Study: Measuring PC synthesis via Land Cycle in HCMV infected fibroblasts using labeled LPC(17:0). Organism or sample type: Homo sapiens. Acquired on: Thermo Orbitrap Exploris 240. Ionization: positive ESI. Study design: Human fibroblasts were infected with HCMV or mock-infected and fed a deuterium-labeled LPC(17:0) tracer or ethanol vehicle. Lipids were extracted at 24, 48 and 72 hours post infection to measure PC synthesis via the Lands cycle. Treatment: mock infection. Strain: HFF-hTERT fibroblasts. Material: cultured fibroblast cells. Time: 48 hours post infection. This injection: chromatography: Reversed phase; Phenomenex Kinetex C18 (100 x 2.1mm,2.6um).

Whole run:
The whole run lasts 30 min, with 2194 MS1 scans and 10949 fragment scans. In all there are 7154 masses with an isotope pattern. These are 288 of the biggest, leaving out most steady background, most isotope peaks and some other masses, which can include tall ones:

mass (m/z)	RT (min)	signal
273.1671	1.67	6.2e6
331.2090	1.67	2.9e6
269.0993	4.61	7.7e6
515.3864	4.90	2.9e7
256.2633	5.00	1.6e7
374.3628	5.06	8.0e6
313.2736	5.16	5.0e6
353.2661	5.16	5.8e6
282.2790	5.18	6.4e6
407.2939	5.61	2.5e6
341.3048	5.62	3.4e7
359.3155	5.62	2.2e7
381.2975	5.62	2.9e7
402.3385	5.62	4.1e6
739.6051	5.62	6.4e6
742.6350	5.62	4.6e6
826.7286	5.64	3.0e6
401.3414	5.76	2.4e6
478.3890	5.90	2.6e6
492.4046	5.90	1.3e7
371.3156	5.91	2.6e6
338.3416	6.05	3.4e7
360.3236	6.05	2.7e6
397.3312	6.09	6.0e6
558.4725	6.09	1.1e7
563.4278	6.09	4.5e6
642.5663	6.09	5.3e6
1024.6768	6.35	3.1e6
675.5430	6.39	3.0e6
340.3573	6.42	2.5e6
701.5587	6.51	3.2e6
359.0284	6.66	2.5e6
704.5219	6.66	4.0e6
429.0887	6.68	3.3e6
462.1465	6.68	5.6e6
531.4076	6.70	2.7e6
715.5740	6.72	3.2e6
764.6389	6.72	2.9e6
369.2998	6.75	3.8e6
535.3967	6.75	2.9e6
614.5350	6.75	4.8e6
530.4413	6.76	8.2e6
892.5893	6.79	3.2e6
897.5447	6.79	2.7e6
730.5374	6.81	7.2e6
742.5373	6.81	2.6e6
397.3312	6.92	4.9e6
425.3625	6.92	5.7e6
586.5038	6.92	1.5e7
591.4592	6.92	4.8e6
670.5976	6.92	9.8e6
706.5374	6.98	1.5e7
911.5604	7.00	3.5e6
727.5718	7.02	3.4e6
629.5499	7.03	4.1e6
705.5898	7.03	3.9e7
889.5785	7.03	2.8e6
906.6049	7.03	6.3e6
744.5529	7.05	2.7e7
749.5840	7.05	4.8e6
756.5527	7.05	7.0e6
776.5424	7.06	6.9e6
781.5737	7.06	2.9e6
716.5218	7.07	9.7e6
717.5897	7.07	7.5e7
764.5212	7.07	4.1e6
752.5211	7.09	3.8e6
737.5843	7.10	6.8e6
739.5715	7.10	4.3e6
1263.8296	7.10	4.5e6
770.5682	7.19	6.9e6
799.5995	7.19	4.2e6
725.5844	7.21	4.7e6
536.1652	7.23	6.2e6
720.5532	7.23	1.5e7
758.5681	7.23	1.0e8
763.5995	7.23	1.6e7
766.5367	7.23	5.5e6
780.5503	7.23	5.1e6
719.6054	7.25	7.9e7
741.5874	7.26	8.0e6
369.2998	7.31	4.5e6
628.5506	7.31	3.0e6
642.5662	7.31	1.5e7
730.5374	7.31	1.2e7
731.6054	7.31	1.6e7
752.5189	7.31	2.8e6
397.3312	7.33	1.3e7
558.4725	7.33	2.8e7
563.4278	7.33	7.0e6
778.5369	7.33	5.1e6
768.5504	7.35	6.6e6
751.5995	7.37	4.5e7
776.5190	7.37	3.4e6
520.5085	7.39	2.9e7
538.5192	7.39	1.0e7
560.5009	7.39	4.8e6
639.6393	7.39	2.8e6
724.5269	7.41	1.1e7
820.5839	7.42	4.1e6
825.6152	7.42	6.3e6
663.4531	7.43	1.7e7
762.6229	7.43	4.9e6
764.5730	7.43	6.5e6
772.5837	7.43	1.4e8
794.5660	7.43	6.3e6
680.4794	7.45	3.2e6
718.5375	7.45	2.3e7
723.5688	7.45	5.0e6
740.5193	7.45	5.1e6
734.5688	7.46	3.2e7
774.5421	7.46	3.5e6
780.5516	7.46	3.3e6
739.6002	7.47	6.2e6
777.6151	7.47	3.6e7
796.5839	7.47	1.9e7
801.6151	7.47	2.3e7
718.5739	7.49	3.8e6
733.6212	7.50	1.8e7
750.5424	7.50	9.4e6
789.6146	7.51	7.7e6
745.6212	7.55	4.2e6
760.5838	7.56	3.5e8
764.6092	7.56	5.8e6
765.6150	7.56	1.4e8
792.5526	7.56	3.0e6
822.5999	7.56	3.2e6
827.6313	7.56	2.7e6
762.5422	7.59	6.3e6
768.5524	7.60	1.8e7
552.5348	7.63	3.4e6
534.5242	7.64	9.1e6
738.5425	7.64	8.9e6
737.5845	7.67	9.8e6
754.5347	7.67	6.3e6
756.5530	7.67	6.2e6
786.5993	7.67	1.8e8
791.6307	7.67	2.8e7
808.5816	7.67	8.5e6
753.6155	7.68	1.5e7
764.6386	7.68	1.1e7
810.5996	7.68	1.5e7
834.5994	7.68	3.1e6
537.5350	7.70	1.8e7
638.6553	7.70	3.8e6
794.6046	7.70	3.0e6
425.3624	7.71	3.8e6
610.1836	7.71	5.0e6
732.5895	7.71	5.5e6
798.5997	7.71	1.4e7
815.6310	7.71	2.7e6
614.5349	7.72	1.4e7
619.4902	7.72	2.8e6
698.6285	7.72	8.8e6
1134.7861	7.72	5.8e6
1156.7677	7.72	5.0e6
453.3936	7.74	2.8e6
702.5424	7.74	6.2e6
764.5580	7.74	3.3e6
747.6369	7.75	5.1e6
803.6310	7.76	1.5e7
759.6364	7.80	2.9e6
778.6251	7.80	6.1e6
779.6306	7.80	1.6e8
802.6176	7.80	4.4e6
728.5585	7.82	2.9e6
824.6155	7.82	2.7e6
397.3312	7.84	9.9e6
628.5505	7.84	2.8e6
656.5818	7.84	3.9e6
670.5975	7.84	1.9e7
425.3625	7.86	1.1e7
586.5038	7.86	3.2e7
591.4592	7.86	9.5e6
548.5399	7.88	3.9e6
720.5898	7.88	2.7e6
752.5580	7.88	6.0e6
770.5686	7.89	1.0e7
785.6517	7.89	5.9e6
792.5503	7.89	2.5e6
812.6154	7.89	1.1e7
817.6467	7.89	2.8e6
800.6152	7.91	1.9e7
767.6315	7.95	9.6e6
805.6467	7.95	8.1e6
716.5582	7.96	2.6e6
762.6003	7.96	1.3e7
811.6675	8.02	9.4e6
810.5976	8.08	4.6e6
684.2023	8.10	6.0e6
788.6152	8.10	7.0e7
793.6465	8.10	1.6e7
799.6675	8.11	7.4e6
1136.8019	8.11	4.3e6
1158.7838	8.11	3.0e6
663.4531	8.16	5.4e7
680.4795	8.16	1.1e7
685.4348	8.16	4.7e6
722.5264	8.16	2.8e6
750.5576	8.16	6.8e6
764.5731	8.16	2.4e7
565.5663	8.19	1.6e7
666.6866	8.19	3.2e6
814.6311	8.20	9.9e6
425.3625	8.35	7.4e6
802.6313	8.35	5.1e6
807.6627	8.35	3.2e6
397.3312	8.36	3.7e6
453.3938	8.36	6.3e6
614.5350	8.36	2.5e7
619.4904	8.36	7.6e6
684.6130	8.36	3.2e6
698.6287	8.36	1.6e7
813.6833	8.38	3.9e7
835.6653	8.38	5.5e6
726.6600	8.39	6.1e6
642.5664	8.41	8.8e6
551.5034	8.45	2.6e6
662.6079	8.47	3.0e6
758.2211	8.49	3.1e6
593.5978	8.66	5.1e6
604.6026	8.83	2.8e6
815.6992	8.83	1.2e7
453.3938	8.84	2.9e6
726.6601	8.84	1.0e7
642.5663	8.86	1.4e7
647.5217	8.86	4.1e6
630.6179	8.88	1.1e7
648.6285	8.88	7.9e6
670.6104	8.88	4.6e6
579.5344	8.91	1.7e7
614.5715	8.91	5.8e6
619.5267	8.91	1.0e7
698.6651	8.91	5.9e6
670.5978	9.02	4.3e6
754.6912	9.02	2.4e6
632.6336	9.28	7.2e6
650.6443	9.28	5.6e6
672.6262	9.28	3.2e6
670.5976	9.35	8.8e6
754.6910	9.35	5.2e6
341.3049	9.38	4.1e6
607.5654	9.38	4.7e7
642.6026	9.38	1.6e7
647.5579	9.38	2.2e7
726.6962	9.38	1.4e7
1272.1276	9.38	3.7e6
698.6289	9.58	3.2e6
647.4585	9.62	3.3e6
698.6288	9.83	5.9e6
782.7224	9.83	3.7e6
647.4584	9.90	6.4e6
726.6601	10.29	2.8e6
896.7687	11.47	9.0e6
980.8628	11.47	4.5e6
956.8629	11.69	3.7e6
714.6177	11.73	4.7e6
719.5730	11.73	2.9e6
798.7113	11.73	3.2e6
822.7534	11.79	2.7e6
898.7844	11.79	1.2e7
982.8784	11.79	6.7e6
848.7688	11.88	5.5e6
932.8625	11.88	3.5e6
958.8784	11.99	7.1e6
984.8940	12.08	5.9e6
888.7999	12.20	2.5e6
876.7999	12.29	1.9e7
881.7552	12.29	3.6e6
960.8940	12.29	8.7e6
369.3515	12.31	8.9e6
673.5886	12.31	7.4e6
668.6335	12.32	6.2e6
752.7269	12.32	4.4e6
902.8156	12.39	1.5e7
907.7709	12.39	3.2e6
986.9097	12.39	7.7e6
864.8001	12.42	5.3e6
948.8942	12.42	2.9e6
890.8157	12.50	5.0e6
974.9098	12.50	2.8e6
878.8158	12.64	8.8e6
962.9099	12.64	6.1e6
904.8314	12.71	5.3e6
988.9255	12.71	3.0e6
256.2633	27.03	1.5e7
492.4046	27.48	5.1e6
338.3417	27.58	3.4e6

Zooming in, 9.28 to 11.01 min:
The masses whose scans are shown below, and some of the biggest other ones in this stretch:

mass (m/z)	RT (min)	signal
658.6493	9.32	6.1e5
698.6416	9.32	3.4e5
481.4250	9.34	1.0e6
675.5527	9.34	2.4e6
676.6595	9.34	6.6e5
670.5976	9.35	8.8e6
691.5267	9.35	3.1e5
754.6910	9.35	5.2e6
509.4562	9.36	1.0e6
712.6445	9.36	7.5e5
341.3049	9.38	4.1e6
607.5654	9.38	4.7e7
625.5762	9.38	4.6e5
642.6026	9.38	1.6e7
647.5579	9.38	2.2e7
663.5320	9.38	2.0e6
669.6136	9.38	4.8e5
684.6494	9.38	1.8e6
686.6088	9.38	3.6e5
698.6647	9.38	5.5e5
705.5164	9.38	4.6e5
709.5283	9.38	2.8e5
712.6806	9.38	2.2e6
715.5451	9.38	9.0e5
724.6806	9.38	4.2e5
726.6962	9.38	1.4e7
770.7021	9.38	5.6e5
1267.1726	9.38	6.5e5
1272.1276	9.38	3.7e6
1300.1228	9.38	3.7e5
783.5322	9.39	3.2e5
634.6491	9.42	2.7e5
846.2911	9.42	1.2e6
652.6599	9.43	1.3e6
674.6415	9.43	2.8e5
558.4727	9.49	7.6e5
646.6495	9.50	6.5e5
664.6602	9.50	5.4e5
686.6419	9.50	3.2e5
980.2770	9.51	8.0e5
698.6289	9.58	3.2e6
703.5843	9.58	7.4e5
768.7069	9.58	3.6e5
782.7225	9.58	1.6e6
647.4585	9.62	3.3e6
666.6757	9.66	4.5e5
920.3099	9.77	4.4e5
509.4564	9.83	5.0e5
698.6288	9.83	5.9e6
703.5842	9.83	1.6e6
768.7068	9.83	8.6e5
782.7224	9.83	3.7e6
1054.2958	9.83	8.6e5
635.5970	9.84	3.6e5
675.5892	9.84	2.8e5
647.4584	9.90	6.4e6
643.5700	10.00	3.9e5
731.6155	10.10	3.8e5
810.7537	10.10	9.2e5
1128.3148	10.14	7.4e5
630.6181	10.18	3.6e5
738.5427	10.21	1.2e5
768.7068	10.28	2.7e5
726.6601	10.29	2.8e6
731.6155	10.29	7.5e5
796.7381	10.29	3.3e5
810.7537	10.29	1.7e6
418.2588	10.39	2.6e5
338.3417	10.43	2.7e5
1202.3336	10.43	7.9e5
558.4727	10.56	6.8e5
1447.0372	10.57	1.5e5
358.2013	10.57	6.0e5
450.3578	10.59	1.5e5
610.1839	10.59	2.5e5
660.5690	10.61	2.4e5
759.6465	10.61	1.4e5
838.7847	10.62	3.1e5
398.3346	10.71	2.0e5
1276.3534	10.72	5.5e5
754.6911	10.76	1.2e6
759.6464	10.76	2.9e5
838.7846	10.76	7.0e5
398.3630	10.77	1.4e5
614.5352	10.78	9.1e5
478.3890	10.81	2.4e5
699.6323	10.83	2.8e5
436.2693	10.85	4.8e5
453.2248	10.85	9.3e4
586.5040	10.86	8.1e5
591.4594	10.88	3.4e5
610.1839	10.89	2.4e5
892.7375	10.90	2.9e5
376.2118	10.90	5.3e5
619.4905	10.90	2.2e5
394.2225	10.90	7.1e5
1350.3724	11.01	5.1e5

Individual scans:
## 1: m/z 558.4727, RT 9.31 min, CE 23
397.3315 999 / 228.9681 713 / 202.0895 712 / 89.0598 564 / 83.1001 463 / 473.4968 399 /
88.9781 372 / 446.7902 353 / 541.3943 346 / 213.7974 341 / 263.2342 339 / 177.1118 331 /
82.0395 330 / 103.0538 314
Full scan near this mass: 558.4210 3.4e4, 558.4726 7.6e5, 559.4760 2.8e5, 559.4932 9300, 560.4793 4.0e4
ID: Best ion formula, uncertain: C32H64NO6+.

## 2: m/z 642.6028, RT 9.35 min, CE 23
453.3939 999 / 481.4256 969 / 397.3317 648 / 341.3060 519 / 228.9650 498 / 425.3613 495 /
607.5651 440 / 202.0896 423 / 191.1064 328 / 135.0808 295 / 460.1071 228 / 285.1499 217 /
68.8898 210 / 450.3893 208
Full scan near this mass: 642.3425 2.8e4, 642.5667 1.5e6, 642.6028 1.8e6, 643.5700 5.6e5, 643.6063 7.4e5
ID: DG 18:0_18:0, C39H76O5, [M+NH4]+; diacylglycerol by its class-specific fragments.
Peaks:
  607.5651 = C39H75O4+
  341.3060 = C21H41O3+
  191.1064 = C12H15O2+
  135.0808 = C9H11O+

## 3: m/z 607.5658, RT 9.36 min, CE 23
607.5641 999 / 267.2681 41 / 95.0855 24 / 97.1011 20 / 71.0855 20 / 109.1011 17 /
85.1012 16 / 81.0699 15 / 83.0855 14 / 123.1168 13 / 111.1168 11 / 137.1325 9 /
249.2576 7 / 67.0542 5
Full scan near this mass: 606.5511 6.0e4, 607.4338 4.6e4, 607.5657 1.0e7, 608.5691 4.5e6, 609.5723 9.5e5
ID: The ion is C39H75O4+. Class: Glycerolipids.
Peaks:
  607.5641 = C39H75O4+ precursor
  267.2681 = C18H35O+
  249.2576 = C18H33+
  137.1325 = C10H17+
  123.1168 = C9H15+
  111.1168 = C8H15+
  109.1011 = C8H13+
  97.1011 = C7H13+
  95.0855 = C7H11+
  85.1012 = C6H13+
  83.0855 = C6H11+
  81.0699 = C6H9+
  71.0855 = C5H11+
  67.0542 = C5H7+

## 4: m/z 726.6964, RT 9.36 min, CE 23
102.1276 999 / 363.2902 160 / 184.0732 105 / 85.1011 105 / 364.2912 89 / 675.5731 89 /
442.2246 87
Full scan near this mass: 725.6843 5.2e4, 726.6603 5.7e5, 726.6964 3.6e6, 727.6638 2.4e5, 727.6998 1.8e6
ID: Best ion formula, uncertain: C45H92NO5+. Class: Glycerolipids.
Peaks:
  363.2902 = C23H39O3+
  85.1011 = C6H13+

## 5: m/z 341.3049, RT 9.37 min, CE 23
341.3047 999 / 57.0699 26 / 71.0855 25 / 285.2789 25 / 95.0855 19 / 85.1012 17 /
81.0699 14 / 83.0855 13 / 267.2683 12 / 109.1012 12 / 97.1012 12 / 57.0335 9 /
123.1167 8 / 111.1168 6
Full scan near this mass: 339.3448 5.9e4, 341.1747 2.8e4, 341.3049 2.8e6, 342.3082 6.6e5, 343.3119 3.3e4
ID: The ion is C21H41O3+. Class: Glycerolipids.
Peaks:
  341.3047 = C21H41O3+ precursor
  285.2789 = C18H37O2+
  267.2683 = C18H35O+
  123.1167 = C9H15+
  111.1168 = C8H15+
  109.1012 = C8H13+
  97.1012 = C7H13+
  95.0855 = C7H11+
  85.1012 = C6H13+
  83.0855 = C6H11+
  81.0699 = C6H9+
  71.0855 = C5H11+
  57.0699 = C4H9+
  57.0335 = C3H5O+

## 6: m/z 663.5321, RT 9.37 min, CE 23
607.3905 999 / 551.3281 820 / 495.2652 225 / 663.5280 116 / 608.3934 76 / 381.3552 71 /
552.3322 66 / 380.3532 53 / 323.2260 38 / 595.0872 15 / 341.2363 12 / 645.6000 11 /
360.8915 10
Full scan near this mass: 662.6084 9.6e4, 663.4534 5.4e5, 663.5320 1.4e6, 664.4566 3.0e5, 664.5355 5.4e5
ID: Appears at about the same time as scan 2, and together they fit one molecule, C39H76O5, as [M+NH4]+ there and [M+K]+ here. So this ion is probably C39H76KO5+.

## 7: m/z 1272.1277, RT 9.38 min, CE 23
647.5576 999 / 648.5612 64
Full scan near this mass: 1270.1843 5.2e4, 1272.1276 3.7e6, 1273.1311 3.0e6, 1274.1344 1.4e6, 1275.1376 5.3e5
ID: Appears at about the same time as scan 2, and together they fit one molecule, C39H76O5, as [M+NH4]+ there and [2M+Na]+ here. That would make the ion C78H152NaO10+.

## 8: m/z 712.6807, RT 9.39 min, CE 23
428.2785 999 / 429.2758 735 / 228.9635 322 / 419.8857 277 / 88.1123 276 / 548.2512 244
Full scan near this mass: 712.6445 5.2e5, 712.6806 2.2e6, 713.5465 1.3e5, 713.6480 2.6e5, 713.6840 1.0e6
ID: Best ion formula, uncertain: C44H90NO5+. This scan alone may not settle the call.

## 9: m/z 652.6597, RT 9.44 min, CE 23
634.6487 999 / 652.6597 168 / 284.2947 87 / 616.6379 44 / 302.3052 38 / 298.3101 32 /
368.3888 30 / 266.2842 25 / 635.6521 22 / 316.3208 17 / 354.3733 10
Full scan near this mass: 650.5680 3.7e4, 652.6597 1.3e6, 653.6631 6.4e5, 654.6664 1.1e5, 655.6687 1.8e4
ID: Cer 42:0;O2, C42H85NO3, [M+H]+ (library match). (ceramide).
Peaks:
  652.6597 = C42H86NO3+ precursor
  634.6487 = C42H84NO2+
  616.6379 = C42H82NO+
  368.3888 = C24H50NO+
  302.3052 = C18H40NO2+
  284.2947 = C18H38NO+
  266.2842 = C18H36N+

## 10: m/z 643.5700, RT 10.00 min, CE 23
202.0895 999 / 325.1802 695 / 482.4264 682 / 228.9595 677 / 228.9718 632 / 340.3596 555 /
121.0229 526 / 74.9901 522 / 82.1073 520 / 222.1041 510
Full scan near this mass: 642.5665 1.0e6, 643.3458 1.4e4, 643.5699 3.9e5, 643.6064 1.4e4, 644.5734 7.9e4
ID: The ion is C38H76NO6+. What was isolated is the M+1 isotope of that ion.

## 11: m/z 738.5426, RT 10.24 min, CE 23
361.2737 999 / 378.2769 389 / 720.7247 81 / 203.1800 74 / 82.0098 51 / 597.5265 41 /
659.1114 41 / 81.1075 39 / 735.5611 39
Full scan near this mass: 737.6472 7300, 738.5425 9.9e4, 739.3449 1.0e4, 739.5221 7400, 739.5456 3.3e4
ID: Likely formula C42H76NO7P ([M+H]+, ion C42H77NO7P+). Class: Glycerophospholipids.
Peaks:
  378.2769 = C19H41NO4P+
  361.2737 = C23H37O3+
  203.1800 = C15H23+

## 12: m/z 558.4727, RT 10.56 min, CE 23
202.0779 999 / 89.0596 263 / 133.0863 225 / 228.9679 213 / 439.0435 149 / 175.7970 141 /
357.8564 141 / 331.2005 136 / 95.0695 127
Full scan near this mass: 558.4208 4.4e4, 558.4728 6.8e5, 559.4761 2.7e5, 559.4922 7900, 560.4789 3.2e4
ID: The ion is C32H64NO6+. This scan alone may not settle the call.

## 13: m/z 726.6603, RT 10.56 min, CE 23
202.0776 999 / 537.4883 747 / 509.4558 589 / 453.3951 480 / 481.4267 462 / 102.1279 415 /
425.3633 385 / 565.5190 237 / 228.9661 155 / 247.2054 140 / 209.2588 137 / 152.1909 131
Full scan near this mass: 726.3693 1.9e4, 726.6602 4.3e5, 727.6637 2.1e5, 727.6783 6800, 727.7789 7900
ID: The ion is C44H88NO6+. Class: Glycerolipids.
Peaks:
  565.5190 = C36H69O4+
  537.4883 = C34H65O4+
  509.4558 = C32H61O4+
  453.3951 = C28H53O4+
  425.3633 = C26H49O4+
  247.2054 = C17H27O+

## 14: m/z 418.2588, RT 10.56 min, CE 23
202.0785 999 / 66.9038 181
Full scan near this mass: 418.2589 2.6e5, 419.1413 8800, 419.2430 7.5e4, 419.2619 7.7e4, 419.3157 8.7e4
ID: Best ion formula, uncertain: C24H36NO5+. This ion alone may not settle the call.
Peaks:
  202.0785 = C16H10+•

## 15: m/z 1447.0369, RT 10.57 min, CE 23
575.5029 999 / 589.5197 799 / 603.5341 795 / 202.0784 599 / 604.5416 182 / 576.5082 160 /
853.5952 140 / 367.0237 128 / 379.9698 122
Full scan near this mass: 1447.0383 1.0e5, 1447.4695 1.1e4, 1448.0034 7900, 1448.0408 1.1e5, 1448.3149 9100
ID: Best ion formula, uncertain: C79H150NO17P2+. Much of the strong signal is not assigned to this ion.

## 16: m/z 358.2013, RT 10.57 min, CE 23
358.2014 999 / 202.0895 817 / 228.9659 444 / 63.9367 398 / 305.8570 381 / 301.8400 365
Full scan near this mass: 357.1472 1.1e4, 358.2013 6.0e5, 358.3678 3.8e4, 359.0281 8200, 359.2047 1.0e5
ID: Best ion formula, uncertain: C21H28NO4+.

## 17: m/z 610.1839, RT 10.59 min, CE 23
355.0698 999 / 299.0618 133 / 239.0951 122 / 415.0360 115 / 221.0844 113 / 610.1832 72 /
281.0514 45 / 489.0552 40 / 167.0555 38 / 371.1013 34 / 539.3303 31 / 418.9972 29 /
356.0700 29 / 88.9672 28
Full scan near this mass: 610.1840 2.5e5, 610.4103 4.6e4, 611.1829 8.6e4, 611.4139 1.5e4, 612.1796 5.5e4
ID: Reads as siloxane background ion.

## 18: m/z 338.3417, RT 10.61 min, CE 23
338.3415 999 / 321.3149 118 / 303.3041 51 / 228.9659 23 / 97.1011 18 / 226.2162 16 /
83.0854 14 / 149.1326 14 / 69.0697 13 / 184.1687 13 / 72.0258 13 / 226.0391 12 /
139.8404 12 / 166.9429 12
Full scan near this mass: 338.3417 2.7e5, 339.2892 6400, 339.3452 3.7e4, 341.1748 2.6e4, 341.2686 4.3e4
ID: A weak lead: FA 22:1 amide, C22H43NO, [M+H]+.
Peaks:
  338.3415 = C22H44NO+ precursor
  321.3149 = C22H41O+
  303.3041 = C22H39+
  226.2162 = C14H28NO+
  184.1687 = C11H22NO+
  149.1326 = C11H17+
  97.1011 = C7H13+
  83.0854 = C6H11+
  69.0697 = C5H9+

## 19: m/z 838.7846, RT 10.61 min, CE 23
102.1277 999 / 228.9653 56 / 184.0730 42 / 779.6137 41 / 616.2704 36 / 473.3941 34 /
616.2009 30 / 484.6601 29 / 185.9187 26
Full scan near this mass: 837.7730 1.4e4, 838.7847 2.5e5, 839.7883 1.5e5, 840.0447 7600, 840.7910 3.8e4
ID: Best ion formula, uncertain: C52H104NO6+. This scan alone may not settle the call.

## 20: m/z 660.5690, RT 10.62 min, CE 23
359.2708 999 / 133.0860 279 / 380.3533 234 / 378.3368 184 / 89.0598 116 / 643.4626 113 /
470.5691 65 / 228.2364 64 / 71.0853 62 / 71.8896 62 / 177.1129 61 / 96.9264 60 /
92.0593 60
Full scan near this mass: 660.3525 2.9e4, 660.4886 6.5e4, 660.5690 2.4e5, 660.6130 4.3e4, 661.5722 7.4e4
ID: Formula: undetermined. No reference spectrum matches.

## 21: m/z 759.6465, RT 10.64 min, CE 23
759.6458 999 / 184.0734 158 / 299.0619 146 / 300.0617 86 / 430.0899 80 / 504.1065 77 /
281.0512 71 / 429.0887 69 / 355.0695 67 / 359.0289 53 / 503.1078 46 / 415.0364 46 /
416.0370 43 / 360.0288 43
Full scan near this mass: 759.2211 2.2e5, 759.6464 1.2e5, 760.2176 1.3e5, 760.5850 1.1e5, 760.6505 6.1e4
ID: Formula: undetermined. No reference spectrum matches. The spectrum may be mixed.

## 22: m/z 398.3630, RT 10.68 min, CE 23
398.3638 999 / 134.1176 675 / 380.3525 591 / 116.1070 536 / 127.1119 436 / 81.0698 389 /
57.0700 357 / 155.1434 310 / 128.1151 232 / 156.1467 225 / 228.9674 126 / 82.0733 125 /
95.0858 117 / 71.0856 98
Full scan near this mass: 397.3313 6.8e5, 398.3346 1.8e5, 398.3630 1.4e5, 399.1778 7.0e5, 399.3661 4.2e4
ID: Neutral losses: H2O to 380.3525. Tentative formulas, best first: C24H48NO3+, score 0.95. If right, neutral C24H47NO3, [M+H]+. If C24H48NO3+: assigned ions: 380.3525 C24H46NO2+, 155.1434 C10H19O+, 134.1176 C6H16NO2+, 127.1119 C8H15O+, 116.1070 C6H14NO+, 95.0858 C7H11+, 81.0698 C6H9+, 71.0856 C5H11+, 57.0700 C4H9+. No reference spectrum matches. The spectrum may be mixed.

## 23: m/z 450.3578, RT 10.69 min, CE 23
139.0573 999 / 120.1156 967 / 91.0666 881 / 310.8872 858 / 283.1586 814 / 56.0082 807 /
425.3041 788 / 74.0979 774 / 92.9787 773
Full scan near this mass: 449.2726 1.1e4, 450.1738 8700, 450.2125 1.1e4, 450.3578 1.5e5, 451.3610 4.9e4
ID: Best ion formula, uncertain: C27H48NO4+. This scan alone may not settle the call. Much of the strong signal is not assigned to this ion.

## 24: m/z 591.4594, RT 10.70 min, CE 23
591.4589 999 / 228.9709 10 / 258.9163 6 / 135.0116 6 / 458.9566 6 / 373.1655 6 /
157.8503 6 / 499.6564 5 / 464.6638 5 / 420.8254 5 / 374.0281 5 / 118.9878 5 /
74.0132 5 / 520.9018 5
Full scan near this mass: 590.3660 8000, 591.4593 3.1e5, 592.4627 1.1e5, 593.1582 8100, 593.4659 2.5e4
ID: Best ion formula, uncertain: C34H64NaO6+. This scan alone may not settle the call.

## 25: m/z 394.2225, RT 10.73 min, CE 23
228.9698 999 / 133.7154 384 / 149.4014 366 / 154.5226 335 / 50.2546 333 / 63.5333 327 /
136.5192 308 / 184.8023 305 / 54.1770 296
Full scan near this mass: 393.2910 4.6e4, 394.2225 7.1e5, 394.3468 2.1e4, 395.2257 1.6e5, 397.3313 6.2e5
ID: Best ion formula, uncertain: C21H32NO6+. This ion alone may not settle the call. Much of the strong signal is not assigned to this ion.

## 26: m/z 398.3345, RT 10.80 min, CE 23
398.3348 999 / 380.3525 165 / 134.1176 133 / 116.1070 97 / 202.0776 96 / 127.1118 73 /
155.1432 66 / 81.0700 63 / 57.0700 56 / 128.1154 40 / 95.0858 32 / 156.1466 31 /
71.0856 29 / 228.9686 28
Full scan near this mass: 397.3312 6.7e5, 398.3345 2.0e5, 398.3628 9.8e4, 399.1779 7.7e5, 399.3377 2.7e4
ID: The ion is C24H45O4+. What was isolated is the M+1 isotope of that ion.

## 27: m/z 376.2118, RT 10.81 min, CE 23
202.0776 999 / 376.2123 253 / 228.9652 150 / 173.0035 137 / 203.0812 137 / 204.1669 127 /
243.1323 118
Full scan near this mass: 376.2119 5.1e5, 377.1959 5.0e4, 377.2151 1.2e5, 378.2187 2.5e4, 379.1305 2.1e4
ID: Best ion formula, uncertain: C21H30NO5+. This scan alone may not settle the call.
Peaks:
  376.2123 = C21H30NO5+ precursor
  202.0776 = C16H10+•

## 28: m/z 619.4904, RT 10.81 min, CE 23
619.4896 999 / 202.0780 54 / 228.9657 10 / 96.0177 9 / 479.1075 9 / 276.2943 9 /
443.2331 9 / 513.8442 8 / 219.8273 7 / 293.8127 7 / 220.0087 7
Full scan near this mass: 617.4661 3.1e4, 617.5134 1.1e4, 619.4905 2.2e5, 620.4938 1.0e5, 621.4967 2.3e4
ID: The ion is C36H68NaO6+. This ion alone may not settle the call.

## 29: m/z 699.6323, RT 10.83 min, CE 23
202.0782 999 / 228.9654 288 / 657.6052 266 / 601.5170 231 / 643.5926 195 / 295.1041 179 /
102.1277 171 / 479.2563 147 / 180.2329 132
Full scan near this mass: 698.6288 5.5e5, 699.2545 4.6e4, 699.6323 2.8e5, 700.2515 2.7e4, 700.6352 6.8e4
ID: Best ion formula, uncertain: C42H84NO6+. What was isolated is the M+1 isotope of that ion.

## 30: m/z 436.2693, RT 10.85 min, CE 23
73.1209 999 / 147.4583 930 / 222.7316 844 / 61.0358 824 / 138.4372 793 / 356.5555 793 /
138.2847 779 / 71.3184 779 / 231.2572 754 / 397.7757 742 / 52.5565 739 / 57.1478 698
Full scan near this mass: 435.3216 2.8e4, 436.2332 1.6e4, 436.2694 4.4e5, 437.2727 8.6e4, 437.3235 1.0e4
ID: Best ion formula, uncertain: C24H38NO6+. This scan alone may not settle the call. Much of the strong signal is not assigned to this ion.

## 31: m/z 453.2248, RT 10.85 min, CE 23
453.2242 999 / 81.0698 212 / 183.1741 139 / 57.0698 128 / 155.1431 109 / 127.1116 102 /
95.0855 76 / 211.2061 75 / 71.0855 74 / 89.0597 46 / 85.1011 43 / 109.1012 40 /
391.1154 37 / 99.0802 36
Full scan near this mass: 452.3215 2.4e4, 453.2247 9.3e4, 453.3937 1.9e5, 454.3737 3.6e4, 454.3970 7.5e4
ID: Tentative formulas, best first: C20H38O9P+, score 0.62; C25H34NaO6+, score 0.23. If right, neutral C20H37O9P, [M+H]+. If C20H38O9P+: fragment formulas: 211.2061 C14H27O+, 183.1741 C12H23O+, 155.1431 C10H19O+, 127.1116 C8H15O+, 109.1012 C8H13+, 99.0802 C6H11O+, 95.0855 C7H11+, 89.0597 C4H9O2+, 85.1011 C6H13+, 81.0698 C6H9+, 71.0855 C5H11+, 57.0698 C4H9+. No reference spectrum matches. The spectrum may be mixed.

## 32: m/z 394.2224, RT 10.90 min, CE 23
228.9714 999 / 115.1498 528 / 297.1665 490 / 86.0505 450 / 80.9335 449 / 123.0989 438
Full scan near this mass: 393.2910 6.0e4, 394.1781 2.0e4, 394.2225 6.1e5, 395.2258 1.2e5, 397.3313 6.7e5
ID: Best ion formula, uncertain: C21H32NO6+. This ion alone may not settle the call.

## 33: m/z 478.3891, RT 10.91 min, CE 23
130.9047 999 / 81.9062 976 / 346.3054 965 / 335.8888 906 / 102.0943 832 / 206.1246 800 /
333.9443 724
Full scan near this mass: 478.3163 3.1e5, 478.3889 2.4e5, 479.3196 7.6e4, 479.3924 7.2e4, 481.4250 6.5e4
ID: Best ion formula, uncertain: C29H52NO4+. This scan alone may not settle the call. Much of the strong signal is not assigned to this ion. The spectrum may be mixed.

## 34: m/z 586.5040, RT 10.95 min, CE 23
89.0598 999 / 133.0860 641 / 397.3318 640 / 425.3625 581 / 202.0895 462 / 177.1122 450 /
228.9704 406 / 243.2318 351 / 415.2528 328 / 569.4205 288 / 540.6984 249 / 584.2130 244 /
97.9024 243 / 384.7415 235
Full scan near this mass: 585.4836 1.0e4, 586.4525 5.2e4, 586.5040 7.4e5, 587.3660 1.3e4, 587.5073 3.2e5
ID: The ion is C34H68NO6+. Class: Glycerolipids. This scan alone may not settle the call.
Peaks:
  425.3625 = C26H49O4+
  397.3318 = C24H45O4+
  243.2318 = C15H31O2+

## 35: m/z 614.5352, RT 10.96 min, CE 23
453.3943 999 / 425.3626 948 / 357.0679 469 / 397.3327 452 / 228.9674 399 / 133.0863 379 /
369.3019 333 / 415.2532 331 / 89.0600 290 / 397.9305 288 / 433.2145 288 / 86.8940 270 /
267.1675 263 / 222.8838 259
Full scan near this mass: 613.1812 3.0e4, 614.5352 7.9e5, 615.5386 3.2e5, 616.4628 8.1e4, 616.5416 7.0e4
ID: The ion is C36H72NO6+.

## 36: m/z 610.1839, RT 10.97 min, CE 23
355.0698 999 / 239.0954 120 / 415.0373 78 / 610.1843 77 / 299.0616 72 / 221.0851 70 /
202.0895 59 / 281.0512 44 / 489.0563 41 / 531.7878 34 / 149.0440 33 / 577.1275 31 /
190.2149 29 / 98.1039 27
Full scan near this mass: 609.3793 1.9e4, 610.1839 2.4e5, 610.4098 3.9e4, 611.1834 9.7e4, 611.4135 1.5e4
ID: Reads as siloxane background ion.

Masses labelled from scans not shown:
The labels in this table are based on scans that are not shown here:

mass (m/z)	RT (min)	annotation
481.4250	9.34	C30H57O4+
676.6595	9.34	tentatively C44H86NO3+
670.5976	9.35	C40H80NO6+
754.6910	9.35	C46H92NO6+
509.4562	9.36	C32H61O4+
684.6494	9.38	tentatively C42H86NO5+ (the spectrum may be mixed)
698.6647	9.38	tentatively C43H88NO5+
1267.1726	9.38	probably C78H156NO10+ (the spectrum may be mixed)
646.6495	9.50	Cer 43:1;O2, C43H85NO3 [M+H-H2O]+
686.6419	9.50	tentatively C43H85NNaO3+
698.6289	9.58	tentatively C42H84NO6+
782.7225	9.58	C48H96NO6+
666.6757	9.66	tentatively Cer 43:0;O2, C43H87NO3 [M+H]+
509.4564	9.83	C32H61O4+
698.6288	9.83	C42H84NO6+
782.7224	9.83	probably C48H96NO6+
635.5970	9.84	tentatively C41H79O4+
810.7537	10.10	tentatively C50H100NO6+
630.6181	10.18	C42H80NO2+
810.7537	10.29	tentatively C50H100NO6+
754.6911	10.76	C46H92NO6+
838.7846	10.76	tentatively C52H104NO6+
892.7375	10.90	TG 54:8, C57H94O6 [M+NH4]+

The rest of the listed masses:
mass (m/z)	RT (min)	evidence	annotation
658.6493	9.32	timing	probably [M+H-H2O]+ of the molecule that gives 676.6595 (tentatively C44H85NO3)
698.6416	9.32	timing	probably [M+Na]+ of the molecule that gives 676.6595 (tentatively C44H85NO3)
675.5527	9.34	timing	probably [M+Na]+ of the molecule that gives 670.5976 (C40H76O6)
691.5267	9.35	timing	probably [M+K]+ of the molecule that gives 670.5976 (C40H76O6)
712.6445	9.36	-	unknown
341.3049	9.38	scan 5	C21H41O3+
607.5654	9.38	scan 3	C39H75O4+
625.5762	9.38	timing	probably [M+H]+ of the molecule that gives 642.6026 (DG 18:0_18:0)
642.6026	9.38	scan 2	DG 18:0_18:0, C39H76O5 [M+NH4]+
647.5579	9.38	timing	probably [M+Na]+ of the molecule that gives 642.6026 (DG 18:0_18:0)
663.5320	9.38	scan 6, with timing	probably [M+K]+ of the molecule that gives 642.6026 (DG 18:0_18:0)
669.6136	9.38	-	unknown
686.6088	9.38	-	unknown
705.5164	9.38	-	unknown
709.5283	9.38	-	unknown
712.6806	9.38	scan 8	tentatively C44H90NO5+
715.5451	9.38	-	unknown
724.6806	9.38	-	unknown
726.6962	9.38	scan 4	tentatively C45H92NO5+
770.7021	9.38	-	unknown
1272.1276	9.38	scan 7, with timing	probably [2M+Na]+ of the molecule that gives 642.6026 (DG 18:0_18:0)
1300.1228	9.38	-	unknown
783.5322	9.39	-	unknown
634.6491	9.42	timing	probably [M+H-H2O]+ of the molecule that gives 652.6599 (putatively Cer 42:0;O2)
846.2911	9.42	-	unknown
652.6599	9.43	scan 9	putatively Cer 42:0;O2, C42H85NO3 [M+H]+
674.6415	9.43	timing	probably [M+Na]+ of the molecule that gives 652.6599 (putatively Cer 42:0;O2)
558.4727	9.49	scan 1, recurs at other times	tentatively C32H64NO6+ (perhaps background, or a peak's tail)
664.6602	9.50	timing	probably [M+H]+ of the molecule that gives 646.6495 (Cer 43:1;O2)
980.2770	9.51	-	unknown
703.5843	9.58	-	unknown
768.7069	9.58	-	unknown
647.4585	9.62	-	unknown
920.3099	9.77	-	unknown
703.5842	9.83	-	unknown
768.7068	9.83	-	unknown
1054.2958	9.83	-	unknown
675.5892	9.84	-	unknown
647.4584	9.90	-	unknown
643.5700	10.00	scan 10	perhaps an isotope peak of C38H76NO6+
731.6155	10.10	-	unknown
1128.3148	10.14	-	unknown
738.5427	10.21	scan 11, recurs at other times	probably C42H76NO7P [M+H]+ (perhaps background, or a peak's tail)
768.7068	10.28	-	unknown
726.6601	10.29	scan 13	C44H88NO6+
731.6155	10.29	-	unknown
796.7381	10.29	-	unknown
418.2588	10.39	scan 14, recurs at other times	tentatively C24H36NO5+ (perhaps background, or a peak's tail)
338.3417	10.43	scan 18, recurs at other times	tentatively FA 22:1 amide, C22H43NO [M+H]+, usually a lab contaminant (perhaps background, or a peak's tail)
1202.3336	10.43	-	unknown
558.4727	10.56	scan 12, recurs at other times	probably C32H64NO6+ (perhaps background, or a peak's tail)
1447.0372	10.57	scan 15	tentatively C79H150NO17P2+ (the spectrum may be mixed)
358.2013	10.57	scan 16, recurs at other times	tentatively C21H28NO4+ (perhaps background, or a peak's tail)
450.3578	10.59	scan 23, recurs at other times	tentatively C27H48NO4+ (the spectrum may be mixed) (perhaps background, or a peak's tail)
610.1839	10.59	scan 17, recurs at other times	probably a siloxane background ion (perhaps background, or a peak's tail)
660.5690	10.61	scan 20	unknown
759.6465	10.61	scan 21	unknown
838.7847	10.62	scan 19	tentatively C52H104NO6+
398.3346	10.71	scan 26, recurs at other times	perhaps an isotope peak of C24H45O4+ (perhaps background, or a peak's tail)
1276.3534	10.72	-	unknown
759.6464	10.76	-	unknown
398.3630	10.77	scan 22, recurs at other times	unknown (perhaps background, or a peak's tail)
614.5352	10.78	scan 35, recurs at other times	probably C36H72NO6+ (perhaps background, or a peak's tail)
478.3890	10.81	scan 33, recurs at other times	tentatively C29H52NO4+ (the spectrum may be mixed) (perhaps background, or a peak's tail)
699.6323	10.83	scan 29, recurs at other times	perhaps an isotope peak of C42H84NO6+ (perhaps background, or a peak's tail)
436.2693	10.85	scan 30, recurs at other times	tentatively C24H38NO6+ (the spectrum may be mixed) (perhaps background, or a peak's tail)
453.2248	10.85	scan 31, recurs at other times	unknown (perhaps background, or a peak's tail)
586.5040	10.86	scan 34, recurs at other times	probably C34H68NO6+ (perhaps background, or a peak's tail)
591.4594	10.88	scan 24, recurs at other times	tentatively C34H64NaO6+ (perhaps background, or a peak's tail)
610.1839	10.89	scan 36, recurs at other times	probably a siloxane background ion (perhaps background, or a peak's tail)
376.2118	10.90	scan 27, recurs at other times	tentatively C21H30NO5+ (perhaps background, or a peak's tail)
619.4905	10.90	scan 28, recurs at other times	probably C36H68NaO6+ (perhaps background, or a peak's tail)
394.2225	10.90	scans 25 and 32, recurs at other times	tentatively C21H32NO6+ (the spectrum may be mixed) (perhaps background, or a peak's tail)
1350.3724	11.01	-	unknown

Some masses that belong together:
- At 9.34 min, 3 masses probably come from one molecule, C44H85NO3: 676.6595 [M+H]+, 698.6416 [M+Na]+ and 658.6493 [M+H-H2O]+.
- At 9.35 min, 3 masses probably come from one molecule, C40H76O6: 670.5976 [M+NH4]+, 675.5527 [M+Na]+ and 691.5267 [M+K]+.
- At 9.38 min, 5 masses probably come from one molecule, DG 18:0_18:0 (C39H76O5): 642.6026 [M+NH4]+, 625.5762 [M+H]+, 647.5579 [M+Na]+, 663.5320 [M+K]+ and 1272.1276 [2M+Na]+.
- At 9.43 min, 3 masses probably come from one molecule, putatively Cer 42:0;O2 (C42H85NO3): 652.6599 [M+H]+, 674.6415 [M+Na]+ and 634.6491 [M+H-H2O]+.
- At 9.50 min, 2 masses probably come from one molecule, Cer 43:1;O2 (C43H85NO3): 646.6495 [M+H-H2O]+ and 664.6602 [M+H]+.